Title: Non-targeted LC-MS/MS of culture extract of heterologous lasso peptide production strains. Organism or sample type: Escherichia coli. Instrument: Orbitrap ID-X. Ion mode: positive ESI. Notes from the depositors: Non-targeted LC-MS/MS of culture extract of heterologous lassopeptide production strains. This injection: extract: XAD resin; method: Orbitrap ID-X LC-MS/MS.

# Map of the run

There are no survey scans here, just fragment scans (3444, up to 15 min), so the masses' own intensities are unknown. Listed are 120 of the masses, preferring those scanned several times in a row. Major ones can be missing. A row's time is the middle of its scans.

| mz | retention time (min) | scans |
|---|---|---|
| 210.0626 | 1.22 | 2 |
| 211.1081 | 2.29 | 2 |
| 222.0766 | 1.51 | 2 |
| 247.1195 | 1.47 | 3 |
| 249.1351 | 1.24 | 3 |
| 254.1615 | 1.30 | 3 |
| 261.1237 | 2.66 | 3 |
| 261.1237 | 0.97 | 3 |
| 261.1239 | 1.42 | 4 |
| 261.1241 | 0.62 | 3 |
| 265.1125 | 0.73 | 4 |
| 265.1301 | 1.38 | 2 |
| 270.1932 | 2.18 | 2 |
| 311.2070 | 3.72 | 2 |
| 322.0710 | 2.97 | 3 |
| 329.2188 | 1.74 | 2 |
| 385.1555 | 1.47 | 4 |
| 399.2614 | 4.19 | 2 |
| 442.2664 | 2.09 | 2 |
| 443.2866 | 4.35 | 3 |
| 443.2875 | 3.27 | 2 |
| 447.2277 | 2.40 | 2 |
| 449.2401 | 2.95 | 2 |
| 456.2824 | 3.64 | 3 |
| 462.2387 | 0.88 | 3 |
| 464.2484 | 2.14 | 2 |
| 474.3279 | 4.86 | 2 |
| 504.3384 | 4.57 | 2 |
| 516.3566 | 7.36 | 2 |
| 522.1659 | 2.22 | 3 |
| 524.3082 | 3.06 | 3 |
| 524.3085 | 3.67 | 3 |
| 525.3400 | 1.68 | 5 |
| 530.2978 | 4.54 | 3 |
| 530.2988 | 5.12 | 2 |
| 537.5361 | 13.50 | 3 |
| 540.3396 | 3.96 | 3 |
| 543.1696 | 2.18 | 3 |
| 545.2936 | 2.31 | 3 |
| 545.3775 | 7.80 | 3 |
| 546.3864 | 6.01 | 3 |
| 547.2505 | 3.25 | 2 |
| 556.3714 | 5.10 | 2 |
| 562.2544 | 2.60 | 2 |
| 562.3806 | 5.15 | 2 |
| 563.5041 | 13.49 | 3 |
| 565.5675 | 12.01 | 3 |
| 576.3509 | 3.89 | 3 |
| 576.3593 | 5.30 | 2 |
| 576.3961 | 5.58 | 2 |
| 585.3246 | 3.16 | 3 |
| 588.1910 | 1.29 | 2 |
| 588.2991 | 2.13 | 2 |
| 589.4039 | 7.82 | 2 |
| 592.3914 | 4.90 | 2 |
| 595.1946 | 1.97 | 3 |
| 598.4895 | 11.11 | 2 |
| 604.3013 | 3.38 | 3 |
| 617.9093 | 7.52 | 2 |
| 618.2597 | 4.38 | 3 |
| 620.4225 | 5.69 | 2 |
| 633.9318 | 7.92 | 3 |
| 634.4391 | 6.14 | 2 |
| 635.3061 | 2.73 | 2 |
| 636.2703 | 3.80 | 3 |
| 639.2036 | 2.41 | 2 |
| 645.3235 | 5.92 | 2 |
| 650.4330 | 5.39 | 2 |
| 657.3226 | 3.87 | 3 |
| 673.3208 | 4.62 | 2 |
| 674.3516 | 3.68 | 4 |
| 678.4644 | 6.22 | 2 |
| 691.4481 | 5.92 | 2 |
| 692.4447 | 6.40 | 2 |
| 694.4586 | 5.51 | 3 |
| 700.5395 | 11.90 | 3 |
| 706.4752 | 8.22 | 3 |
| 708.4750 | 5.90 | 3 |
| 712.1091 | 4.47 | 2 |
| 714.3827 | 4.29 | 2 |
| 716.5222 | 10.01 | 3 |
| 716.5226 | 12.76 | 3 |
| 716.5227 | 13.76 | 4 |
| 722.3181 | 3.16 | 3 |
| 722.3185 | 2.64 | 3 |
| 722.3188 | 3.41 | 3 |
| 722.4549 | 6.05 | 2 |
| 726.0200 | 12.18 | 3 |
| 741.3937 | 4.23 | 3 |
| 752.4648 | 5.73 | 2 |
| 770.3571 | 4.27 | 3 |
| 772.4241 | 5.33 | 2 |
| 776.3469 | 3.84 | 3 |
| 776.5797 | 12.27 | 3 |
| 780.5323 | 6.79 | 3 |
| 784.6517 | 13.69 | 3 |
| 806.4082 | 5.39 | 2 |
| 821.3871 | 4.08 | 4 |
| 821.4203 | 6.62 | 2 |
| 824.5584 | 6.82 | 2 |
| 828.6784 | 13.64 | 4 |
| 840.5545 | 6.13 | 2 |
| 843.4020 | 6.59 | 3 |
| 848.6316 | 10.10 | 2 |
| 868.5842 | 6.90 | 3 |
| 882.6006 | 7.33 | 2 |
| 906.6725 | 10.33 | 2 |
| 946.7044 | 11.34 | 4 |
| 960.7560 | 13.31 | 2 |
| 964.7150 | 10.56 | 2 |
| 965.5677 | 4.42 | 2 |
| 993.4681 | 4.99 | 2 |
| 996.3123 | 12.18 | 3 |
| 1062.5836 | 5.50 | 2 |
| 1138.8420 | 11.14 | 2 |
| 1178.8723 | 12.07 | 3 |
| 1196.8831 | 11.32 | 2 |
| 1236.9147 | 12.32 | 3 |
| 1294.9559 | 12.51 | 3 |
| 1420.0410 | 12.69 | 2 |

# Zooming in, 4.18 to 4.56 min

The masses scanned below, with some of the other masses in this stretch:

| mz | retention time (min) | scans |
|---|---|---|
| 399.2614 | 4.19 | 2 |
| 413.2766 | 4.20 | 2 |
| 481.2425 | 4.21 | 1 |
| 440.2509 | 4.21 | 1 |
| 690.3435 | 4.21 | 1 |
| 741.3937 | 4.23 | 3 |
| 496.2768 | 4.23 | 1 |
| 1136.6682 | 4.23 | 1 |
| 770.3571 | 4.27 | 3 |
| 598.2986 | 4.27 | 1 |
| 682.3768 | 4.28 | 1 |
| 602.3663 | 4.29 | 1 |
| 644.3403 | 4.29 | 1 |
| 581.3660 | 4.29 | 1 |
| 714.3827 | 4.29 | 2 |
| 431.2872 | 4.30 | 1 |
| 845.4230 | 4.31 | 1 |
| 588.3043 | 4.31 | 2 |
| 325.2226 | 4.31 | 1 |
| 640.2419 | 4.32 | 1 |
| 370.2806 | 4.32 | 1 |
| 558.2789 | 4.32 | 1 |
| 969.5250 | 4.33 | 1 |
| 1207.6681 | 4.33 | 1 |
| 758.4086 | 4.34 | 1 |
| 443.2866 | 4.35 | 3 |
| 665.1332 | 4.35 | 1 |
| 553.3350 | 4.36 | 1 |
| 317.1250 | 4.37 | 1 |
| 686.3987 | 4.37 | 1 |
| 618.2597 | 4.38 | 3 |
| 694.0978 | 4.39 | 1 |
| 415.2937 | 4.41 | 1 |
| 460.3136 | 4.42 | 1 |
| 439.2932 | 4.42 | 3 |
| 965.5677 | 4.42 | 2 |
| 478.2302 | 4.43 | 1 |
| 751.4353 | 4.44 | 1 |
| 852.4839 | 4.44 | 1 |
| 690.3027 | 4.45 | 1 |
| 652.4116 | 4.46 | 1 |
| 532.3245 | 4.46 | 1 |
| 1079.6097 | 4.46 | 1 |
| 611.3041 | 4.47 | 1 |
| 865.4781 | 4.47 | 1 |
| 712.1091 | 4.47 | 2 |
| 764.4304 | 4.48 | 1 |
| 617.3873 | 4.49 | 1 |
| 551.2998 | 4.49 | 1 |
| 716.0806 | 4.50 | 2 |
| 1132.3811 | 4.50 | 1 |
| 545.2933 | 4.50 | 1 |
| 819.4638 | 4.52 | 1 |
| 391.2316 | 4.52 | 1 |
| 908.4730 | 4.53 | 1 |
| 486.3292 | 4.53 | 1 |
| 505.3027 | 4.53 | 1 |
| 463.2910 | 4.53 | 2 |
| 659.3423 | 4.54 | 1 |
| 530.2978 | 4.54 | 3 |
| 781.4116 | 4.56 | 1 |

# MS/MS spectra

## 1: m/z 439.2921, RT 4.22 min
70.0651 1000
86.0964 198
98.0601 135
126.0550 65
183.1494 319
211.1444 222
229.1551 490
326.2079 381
C22H39N4O5+; most likely C22H38N4O5 as [M+H]+. No structure assigned.
Candidates for C22H38N4O5 [M+H]+, with the chance of each: CC(C)CC(N)C(=O)N1CCCC1C(=O)N1CCCC1C(=O)NC(CC(C)C)C(=O)O (0.04) | CCC(C)C(NC(=O)C1CCCN1C(=O)C1CCCN1C(=O)C(N)CC(C)C)C(=O)O (in silico) (0.04) | CCC(C)C(N)C(=O)N1CCCC1C(=O)N1CCCC1C(=O)NC(C(=O)O)C(C)CC (in silico) (0.03) | CCC(C)C(N)C(=O)N1CCCC1C(=O)N1CCCC1C(=O)NC(CC(C)C)C(=O)O (in silico) (0.03) | none of these (0.86)
Peaks: m/z 326.2079 C16H28N3O4+ | m/z 229.1551 C11H21N2O3+ | m/z 211.1444 C11H19N2O2+ | m/z 183.1494 C10H19N2O+ | m/z 126.0550 C6H8NO2+ | m/z 98.0601 C5H8NO+ | m/z 86.0964 C5H12N+ | m/z 70.0651 C4H8N+

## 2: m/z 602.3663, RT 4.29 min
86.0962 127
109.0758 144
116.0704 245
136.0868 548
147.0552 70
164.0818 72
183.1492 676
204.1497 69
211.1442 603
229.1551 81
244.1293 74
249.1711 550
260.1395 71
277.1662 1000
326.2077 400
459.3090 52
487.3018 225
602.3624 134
C30H48N7O6+; most likely C30H47N7O6 as [M+H]+. No structure assigned.
Peaks: m/z 602.3624 precursor | m/z 487.3018 C25H39N6O4+ | m/z 277.1662 C14H21N4O2+ | m/z 260.1395 C14H18N3O2+ | m/z 249.1711 C13H21N4O+ | m/z 244.1293 C10H18N3O4+ | m/z 229.1551 C11H21N2O3+ | m/z 211.1442 C11H19N2O2+ | m/z 204.1497 C12H18N3+ | m/z 183.1492 C10H19N2O+ | m/z 164.0818 C8H10N3O+ | m/z 147.0552 C8H7N2O+ | m/z 136.0868 C7H10N3+ | m/z 116.0704 C5H10NO2+ | m/z 109.0758 C6H9N2+ | m/z 86.0962 C5H12N+

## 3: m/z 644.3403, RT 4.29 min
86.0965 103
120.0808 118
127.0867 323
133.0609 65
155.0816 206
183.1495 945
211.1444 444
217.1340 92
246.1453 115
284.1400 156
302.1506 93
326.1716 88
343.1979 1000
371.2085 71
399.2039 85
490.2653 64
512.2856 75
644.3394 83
C31H46N7O8+; most likely C31H45N7O8 as [M+H]+. No structure assigned.
Peaks: m/z 644.3394 precursor | m/z 512.2856 C27H38N5O5+ | m/z 490.2653 C24H36N5O6+ | m/z 399.2039 C21H27N4O4+ | m/z 371.2085 C20H27N4O3+ | m/z 343.1979 C15H27N4O5+ | m/z 302.1506 C16H20N3O3+ | m/z 284.1400 C16H18N3O2+ | m/z 217.1340 C13H17N2O+ | m/z 211.1444 C11H19N2O2+ | m/z 183.1495 C10H19N2O+ | m/z 155.0816 C7H11N2O2+ | m/z 133.0609 C4H9N2O3+ | m/z 127.0867 C6H11N2O+ | m/z 120.0808 C8H10N+ | m/z 86.0965 C5H12N+

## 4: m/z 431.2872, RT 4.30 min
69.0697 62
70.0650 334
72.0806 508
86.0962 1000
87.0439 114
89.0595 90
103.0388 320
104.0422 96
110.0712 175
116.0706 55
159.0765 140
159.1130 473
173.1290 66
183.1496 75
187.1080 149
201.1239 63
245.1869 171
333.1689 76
C20H39N4O6+; most likely C20H38N4O6 as [M+H]+. No structure assigned.
Peaks: m/z 245.1869 C12H25N2O3+ | m/z 201.1239 C9H17N2O3+ | m/z 187.1080 C8H15N2O3+ | m/z 183.1496 C10H19N2O+ | m/z 173.1290 C8H17N2O2+ | m/z 159.1130 C7H15N2O2+ | m/z 159.0765 C6H11N2O3+ | m/z 116.0706 C5H10NO2+ | m/z 110.0712 C5H8N3+ | m/z 103.0388 C4H7O3+ | m/z 89.0595 C4H9O2+ | m/z 87.0439 C4H7O2+ | m/z 86.0962 C5H12N+ | m/z 72.0806 C4H10N+ | m/z 70.0650 C4H8N+ | m/z 69.0697 C5H9+

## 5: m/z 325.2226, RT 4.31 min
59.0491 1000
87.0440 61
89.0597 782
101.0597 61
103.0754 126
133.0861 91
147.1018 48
C15H33O7+; most likely C15H32O7 as [M+H]+. No structure assigned. Class: Organooxygen compounds.
Candidates for C15H32O7 [M+H]+, with the chance of each: OCCCOCCCOCCCOCCOCCOCCO (in silico) (0.06) | CCOCCOCCOCCOCCOCCOCCOC (0.05) | COCCOCCCOCCOCCOCCOCCOC (in silico) (0.03) | none of these (0.86)
Peaks: m/z 147.1018 C7H15O3+ | m/z 103.0754 C5H11O2+ | m/z 101.0597 C5H9O2+ | m/z 89.0597 C4H9O2+ | m/z 87.0440 C4H7O2+ | m/z 59.0491 C3H7O+

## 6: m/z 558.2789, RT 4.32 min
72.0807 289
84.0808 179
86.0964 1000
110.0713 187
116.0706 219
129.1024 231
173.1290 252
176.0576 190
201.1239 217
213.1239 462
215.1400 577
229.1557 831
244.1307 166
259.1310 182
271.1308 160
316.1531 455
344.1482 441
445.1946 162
Small ions: 129.1024 C6H13N2O+, 116.0706 C5H10NO2+, 110.0713 C5H8N3+, 86.0964 C5H12N+, 84.0808 C5H10N+, 72.0807 C4H10N+. Often a marker: 110.0713 (histidine immonium), 86.0964 (leucine or isoleucine immonium), 84.0808 (lysine or pipecolate immonium); isomers are possible. No formula scored well. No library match.

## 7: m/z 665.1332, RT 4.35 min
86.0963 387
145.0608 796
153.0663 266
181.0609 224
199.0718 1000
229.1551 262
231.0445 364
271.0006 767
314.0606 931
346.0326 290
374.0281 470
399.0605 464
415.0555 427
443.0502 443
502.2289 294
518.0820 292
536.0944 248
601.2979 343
Small ions: 145.0608 C5H9N2O3+, 86.0963 C5H12N+. Often a marker: 86.0963 (leucine or isoleucine immonium); isomers are possible. No formula scored well. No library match.

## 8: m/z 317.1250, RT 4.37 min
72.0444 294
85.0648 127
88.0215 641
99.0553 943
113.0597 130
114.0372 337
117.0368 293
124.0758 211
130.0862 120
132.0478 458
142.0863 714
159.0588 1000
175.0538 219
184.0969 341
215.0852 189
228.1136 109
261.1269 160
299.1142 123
C15H17N4O4+; most likely C15H16N4O4 as [M+H]+. No structure assigned.
Peaks: m/z 299.1142 C15H15N4O3+ loss of H2O | m/z 228.1136 C13H14N3O+ loss of C2H3NO3 | m/z 184.0969 C9H14NO3+ | m/z 142.0863 C7H12NO2+ | m/z 130.0862 C6H12NO2+ | m/z 124.0758 C7H10NO+ | m/z 113.0597 C6H9O2+ | m/z 99.0553 C4H7N2O+ | m/z 85.0648 C5H9O+ | m/z 72.0444 C3H6NO+

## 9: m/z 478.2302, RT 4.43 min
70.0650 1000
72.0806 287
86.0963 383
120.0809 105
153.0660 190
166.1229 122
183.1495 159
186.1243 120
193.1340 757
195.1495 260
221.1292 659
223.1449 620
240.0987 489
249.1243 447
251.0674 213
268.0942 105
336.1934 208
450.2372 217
Small ions: 166.1229 C10H16NO+, 153.0660 C7H9N2O2+, 120.0809 C8H10N+, 86.0963 C5H12N+, 72.0806 C4H10N+, 70.0650 C4H8N+. Often a marker: 86.0963 (leucine or isoleucine immonium), 70.0650 (proline immonium); isomers are possible. No formula scored well. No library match.

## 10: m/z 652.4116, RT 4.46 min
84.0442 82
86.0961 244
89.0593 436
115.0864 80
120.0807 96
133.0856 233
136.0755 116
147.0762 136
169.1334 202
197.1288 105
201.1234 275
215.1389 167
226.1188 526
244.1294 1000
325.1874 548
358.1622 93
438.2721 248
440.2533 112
Tentative composition C28H62NO15+. This scan alone may not settle the call.
Peaks: m/z 325.1874 C17H27NO5+• | m/z 89.0593 C4H9O2+

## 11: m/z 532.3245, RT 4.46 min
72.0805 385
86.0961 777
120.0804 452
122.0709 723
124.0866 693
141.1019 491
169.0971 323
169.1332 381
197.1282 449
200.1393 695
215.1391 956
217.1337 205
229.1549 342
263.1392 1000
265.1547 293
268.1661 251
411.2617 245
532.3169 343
Tentative composition C26H42N7O5+.
Peaks: m/z 411.2617 C20H35N4O5+ | m/z 268.1661 C13H22N3O3+ | m/z 265.1547 C14H21N2O3+ | m/z 263.1392 C14H19N2O3+ | m/z 229.1549 C11H21N2O3+ | m/z 217.1337 C13H17N2O+ | m/z 215.1391 C10H19N2O3+ | m/z 200.1393 C9H18N3O2+ | m/z 197.1282 C10H17N2O2+ | m/z 169.1332 C9H17N2O+ | m/z 169.0971 C8H13N2O2+ | m/z 141.1019 C7H13N2O+ | m/z 124.0866 C6H10N3+ | m/z 122.0709 C6H8N3+ | m/z 120.0804 C8H10N+ | m/z 86.0961 C5H12N+ | m/z 72.0805 C4H10N+

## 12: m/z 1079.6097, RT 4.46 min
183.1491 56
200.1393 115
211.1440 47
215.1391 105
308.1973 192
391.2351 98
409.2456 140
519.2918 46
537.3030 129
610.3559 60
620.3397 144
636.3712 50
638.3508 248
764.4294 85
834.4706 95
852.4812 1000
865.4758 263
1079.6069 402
[M+H]+ of C49H82N12O15; a weak lead is CCC(C)C(NC(=O)C(N)CC(N)=O)C(=O)N1CCCC1C(=O)N1CCCC1C(=O)NC(CC(C)C)C(=O)NC(C(=O)NC(CCC(N)=O)C(=O)NC(C(=O)N1CCCC1C(=O)NC(C(=O)O)C(C)C)C(C)O)C(C)O or something close to it.
Candidates for C49H82N12O15 [M+H]+, with the chance of each: CCC(C)C(NC(=O)C(N)CC(N)=O)C(=O)N1CCCC1C(=O)N1CCCC1C(=O)NC(CC(C)C)C(=O)NC(C(=O)NC(CCC(N)=O)C(=O)NC(C(=O)N1CCCC1C(=O)NC(C(=O)O)C(C)C)C(C)O)C(C)O (0.23) | none of these (0.77)
Peaks: m/z 1079.6069 precursor | m/z 308.1973 C16H26N3O3+ | m/z 215.1391 C10H19N2O3+ | m/z 211.1440 C11H19N2O2+ | m/z 200.1393 C9H18N3O2+ | m/z 183.1491 C10H19N2O+

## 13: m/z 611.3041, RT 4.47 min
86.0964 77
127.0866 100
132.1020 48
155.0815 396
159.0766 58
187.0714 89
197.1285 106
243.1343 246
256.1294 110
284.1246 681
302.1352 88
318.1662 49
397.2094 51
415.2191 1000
C27H43N6O10+; most likely C27H42N6O10 as [M+H]+. No structure assigned.
Peaks: m/z 415.2191 C18H31N4O7+ | m/z 318.1662 C13H24N3O6+ | m/z 302.1352 C12H20N3O6+ | m/z 284.1246 C12H18N3O5+ | m/z 256.1294 C11H18N3O4+ | m/z 197.1285 C10H17N2O2+ | m/z 187.0714 C7H11N2O4+ | m/z 159.0766 C6H11N2O3+ | m/z 155.0815 C7H11N2O2+ | m/z 132.1020 C6H14NO2+ | m/z 127.0866 C6H11N2O+ | m/z 86.0964 C5H12N+

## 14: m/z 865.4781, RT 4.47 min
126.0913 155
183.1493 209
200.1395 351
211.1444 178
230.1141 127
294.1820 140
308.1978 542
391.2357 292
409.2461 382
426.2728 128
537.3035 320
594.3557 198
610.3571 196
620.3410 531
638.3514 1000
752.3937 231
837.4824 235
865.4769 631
Losses from the precursor: CO to 837.4824. Small ions: 126.0913 C7H12NO+. No formula scored well. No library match.

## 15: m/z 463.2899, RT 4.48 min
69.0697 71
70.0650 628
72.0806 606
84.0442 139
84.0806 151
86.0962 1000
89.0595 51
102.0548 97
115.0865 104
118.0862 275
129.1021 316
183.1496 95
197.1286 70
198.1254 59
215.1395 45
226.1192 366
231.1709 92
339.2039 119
Tentative composition C24H39N4O5+. This spectrum alone may not be enough to confirm it.
Peaks: m/z 231.1709 C11H23N2O3+ | m/z 226.1192 C10H16N3O3+ | m/z 215.1395 C10H19N2O3+ | m/z 197.1286 C10H17N2O2+ | m/z 183.1496 C10H19N2O+ | m/z 129.1021 C6H13N2O+ | m/z 118.0862 C5H12NO2+ | m/z 115.0865 C5H11N2O+ | m/z 102.0548 C4H8NO2+ | m/z 86.0962 C5H12N+ | m/z 84.0806 C5H10N+ | m/z 84.0442 C4H6NO+ | m/z 72.0806 C4H10N+ | m/z 70.0650 C4H8N+ | m/z 69.0697 C5H9+

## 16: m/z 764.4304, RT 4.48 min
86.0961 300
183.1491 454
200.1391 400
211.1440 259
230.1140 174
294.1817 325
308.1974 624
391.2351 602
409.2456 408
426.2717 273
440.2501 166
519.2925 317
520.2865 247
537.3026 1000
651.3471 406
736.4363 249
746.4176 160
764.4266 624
Losses from the precursor: H2O to 746.4176, CO to 736.4363. Small ions: 86.0961 C5H12N+. Often a marker: 86.0961 (leucine or isoleucine immonium); isomers are possible. No formula scored well. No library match.

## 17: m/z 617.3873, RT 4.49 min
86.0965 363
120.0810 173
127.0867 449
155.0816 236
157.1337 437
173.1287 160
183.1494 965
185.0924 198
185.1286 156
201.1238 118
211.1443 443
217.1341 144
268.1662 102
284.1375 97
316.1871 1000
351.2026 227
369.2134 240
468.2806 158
C28H53N6O9+; most likely C28H52N6O9 as [M+H]+. No structure assigned. This scan alone may not settle the call.
Peaks: m/z 468.2806 C22H38N5O6+ | m/z 316.1871 C14H26N3O5+ | m/z 268.1662 C13H22N3O3+ | m/z 217.1341 C13H17N2O+ | m/z 211.1443 C11H19N2O2+ | m/z 201.1238 C9H17N2O3+ | m/z 185.1286 C9H17N2O2+ | m/z 185.0924 C8H13N2O3+ | m/z 183.1494 C10H19N2O+ | m/z 173.1287 C8H17N2O2+ | m/z 157.1337 C8H17N2O+ | m/z 155.0816 C7H11N2O2+ | m/z 127.0867 C6H11N2O+ | m/z 120.0810 C8H10N+ | m/z 86.0965 C5H12N+

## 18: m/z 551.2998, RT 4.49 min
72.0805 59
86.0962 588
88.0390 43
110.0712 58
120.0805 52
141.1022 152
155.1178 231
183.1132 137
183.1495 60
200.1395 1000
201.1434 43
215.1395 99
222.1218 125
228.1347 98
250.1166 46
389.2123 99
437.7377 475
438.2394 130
Small ions: 155.1178 C8H15N2O+, 141.1022 C7H13N2O+, 120.0805 C8H10N+, 110.0712 C5H8N3+, 86.0962 C5H12N+, 72.0805 C4H10N+. Often a marker: 86.0962 (leucine or isoleucine immonium); isomers are possible. No formula scored well. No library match.

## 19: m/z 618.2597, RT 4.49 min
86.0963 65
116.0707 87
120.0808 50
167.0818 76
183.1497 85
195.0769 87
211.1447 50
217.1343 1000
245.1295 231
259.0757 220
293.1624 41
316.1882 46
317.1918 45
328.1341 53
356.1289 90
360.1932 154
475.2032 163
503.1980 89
C29H40N5O8S+; most likely C29H39N5O8S as [M+H]+. No structure assigned. Class: Polypeptides. This scan alone may not settle the call.
Candidates for C29H39N5O8S [M+H]+, with the chance of each: CS(=O)CCC(NC(=O)C1CCC(=O)N1)C(=O)N1CCCC1C(=O)NC(Cc1ccccc1)C(=O)N1CCCC1C(=O)O (in silico) (0.12) | none of these (0.88)
Peaks: m/z 245.1295 C14H17N2O2+ | m/z 217.1343 C13H17N2O+ | m/z 211.1447 C11H19N2O2+ | m/z 195.0769 C9H11N2O3+ | m/z 183.1497 C10H19N2O+ | m/z 167.0818 C8H11N2O2+ | m/z 120.0808 C8H10N+ | m/z 116.0707 C5H10NO2+ | m/z 86.0963 C5H12N+

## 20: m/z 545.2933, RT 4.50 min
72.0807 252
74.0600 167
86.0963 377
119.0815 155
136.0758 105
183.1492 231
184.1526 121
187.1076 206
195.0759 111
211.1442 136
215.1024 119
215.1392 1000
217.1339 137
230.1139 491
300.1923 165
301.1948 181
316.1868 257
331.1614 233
Small ions: 136.0758 C8H10NO+, 119.0815 C4H11N2O2+, 86.0963 C5H12N+, 74.0600 C3H8NO+, 72.0807 C4H10N+. Often a marker: 86.0963 (leucine or isoleucine immonium); isomers are possible. Tentative formulas, best first: C23H41N6O9+ 0.15. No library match.

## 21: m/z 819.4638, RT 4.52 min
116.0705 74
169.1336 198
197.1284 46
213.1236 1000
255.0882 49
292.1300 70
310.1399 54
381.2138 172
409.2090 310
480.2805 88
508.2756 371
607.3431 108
Tentative composition C39H63N8O11+.
Peaks: m/z 255.0882 C13H11N4O2+ | m/z 213.1236 C10H17N2O3+ | m/z 197.1284 C10H17N2O2+ | m/z 169.1336 C9H17N2O+ | m/z 116.0705 C5H10NO2+

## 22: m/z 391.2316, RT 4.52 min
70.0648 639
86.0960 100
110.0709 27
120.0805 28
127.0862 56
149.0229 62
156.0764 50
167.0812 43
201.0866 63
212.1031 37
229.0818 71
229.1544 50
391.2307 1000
Small ions: 156.0764 C6H10N3O2+, 86.0960 C5H12N+, 70.0648 C4H8N+. Often a marker: 86.0960 (leucine or isoleucine immonium), 70.0648 (proline immonium); isomers are possible. Tentative formulas, best first: C15H31N6O6+ 0.15. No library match.

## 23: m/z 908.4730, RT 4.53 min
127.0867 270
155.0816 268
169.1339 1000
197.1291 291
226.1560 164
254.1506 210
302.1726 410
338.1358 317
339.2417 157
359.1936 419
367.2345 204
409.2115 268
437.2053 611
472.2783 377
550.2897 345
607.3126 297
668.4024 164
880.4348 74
Small ions: 169.1339 C9H17N2O+, 155.0816 C7H11N2O2+, 127.0867 C6H11N2O+. No formula scored well. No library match.

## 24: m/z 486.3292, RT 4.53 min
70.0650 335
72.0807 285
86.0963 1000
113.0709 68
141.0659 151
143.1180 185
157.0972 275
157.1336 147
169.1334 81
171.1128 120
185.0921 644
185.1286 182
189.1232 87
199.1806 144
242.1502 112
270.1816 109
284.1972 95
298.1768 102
C23H44N5O6+; most likely C23H43N5O6 as [M+H]+. No structure assigned.
Peaks: m/z 298.1768 C14H24N3O4+ | m/z 284.1972 C14H26N3O3+ | m/z 270.1816 C13H24N3O3+ | m/z 242.1502 C11H20N3O3+ | m/z 199.1806 C11H23N2O+ | m/z 189.1232 C8H17N2O3+ | m/z 185.1286 C9H17N2O2+ | m/z 185.0921 C8H13N2O3+ | m/z 171.1128 C8H15N2O2+ | m/z 169.1334 C9H17N2O+ | m/z 157.1336 C8H17N2O+ | m/z 157.0972 C7H13N2O2+ | m/z 143.1180 C7H15N2O+ | m/z 141.0659 C6H9N2O2+ | m/z 113.0709 C5H9N2O+ | m/z 86.0963 C5H12N+ | m/z 72.0807 C4H10N+ | m/z 70.0650 C4H8N+

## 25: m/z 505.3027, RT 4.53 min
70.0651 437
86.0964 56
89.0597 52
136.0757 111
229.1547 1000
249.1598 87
[M+H]+ of C26H40N4O6; a weak lead is CCC(C)C(NC(=O)C1CCCN1C(=O)C(NC(=O)C(N)Cc1ccc(O)cc1)C(C)CC)C(=O)O or something close to it.
Peaks: m/z 249.1598 C14H21N2O2+ | m/z 229.1547 C11H21N2O3+ | m/z 136.0757 C8H10NO+ | m/z 86.0964 C5H12N+ | m/z 70.0651 C4H8N+

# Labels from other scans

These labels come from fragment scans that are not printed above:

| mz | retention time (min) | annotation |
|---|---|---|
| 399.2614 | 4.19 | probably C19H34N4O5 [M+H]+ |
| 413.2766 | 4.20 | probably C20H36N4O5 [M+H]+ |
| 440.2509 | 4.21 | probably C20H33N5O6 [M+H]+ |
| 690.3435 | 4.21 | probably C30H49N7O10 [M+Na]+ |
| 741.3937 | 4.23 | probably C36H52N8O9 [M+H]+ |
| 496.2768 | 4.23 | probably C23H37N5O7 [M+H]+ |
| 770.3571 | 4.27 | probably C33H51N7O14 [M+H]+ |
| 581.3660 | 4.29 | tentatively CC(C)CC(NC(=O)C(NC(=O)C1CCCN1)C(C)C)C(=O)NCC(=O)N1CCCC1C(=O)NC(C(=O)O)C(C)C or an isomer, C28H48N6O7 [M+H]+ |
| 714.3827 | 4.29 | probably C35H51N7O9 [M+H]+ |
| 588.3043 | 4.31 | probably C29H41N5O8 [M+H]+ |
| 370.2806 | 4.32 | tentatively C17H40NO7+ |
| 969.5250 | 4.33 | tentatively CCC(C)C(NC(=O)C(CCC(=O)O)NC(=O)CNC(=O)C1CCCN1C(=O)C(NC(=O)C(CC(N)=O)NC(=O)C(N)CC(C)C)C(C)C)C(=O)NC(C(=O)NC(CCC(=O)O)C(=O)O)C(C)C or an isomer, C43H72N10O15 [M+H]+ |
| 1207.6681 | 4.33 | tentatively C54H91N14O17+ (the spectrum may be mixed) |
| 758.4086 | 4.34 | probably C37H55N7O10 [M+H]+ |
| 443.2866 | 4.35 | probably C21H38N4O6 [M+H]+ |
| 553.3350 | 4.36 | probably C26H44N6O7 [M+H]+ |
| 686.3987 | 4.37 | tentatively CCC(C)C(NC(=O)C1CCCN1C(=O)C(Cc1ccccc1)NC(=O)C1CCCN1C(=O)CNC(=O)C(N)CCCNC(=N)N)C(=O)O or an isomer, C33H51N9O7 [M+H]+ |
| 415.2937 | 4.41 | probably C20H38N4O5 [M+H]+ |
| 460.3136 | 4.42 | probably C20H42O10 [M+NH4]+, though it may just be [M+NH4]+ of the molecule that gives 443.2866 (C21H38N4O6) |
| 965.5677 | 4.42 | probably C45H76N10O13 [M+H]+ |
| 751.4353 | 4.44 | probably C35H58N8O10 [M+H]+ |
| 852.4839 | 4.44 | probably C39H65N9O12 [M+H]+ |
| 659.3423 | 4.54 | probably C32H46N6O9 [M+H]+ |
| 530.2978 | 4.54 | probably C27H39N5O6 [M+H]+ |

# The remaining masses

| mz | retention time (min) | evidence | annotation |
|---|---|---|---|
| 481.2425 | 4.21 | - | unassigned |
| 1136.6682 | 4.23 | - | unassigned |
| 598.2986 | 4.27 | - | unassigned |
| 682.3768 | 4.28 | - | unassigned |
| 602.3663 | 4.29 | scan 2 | probably C30H47N7O6 [M+H]+ |
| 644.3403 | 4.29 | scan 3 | probably C31H45N7O8 [M+H]+ |
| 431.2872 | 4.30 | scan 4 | probably C20H38N4O6 [M+H]+ |
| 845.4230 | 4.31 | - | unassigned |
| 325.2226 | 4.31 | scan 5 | probably C15H32O7 [M+H]+ |
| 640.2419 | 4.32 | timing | probably [M+Na]+ of the molecule that gives 618.2597 (C29H39N5O8S) |
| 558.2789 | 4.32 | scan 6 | unassigned |
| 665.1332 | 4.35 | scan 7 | unassigned |
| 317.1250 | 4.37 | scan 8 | probably C15H16N4O4 [M+H]+ |
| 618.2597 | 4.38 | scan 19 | probably C29H39N5O8S [M+H]+ |
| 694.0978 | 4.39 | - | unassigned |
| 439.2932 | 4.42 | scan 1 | probably C22H38N4O5 [M+H]+ |
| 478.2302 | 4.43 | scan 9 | unassigned |
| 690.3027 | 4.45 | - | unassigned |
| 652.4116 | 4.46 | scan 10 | tentatively C28H62NO15+ |
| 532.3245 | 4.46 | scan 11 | tentatively C26H42N7O5+ |
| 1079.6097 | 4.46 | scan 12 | tentatively CCC(C)C(NC(=O)C(N)CC(N)=O)C(=O)N1CCCC1C(=O)N1CCCC1C(=O)NC(CC(C)C)C(=O)NC(C(=O)NC(CCC(N)=O)C(=O)NC(C(=O)N1CCCC1C(=O)NC(C(=O)O)C(C)C)C(C)O)C(C)O or an isomer, C49H82N12O15 [M+H]+ |
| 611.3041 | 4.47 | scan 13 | probably C27H42N6O10 [M+H]+ |
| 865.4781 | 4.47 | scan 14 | unassigned |
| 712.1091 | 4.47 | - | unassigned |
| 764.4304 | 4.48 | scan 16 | unassigned |
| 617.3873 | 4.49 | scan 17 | probably C28H52N6O9 [M+H]+ |
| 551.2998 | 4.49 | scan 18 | unassigned |
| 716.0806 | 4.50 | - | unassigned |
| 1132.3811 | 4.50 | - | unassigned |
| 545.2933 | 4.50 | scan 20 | unassigned |
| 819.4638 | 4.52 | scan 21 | tentatively C39H63N8O11+ |
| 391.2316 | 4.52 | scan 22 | unassigned |
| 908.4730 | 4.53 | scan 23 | unassigned |
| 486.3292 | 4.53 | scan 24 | probably C23H43N5O6 [M+H]+ |
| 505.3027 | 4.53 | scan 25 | tentatively CCC(C)C(NC(=O)C1CCCN1C(=O)C(NC(=O)C(N)Cc1ccc(O)cc1)C(C)CC)C(=O)O or an isomer, C26H40N4O6 [M+H]+ |
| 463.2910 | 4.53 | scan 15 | tentatively C24H39N4O5+ |
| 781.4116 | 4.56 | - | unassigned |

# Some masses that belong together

- At 4.38 min, 2 masses probably come from one molecule, C29H39N5O8S: 618.2597 [M+H]+ and 640.2419 [M+Na]+.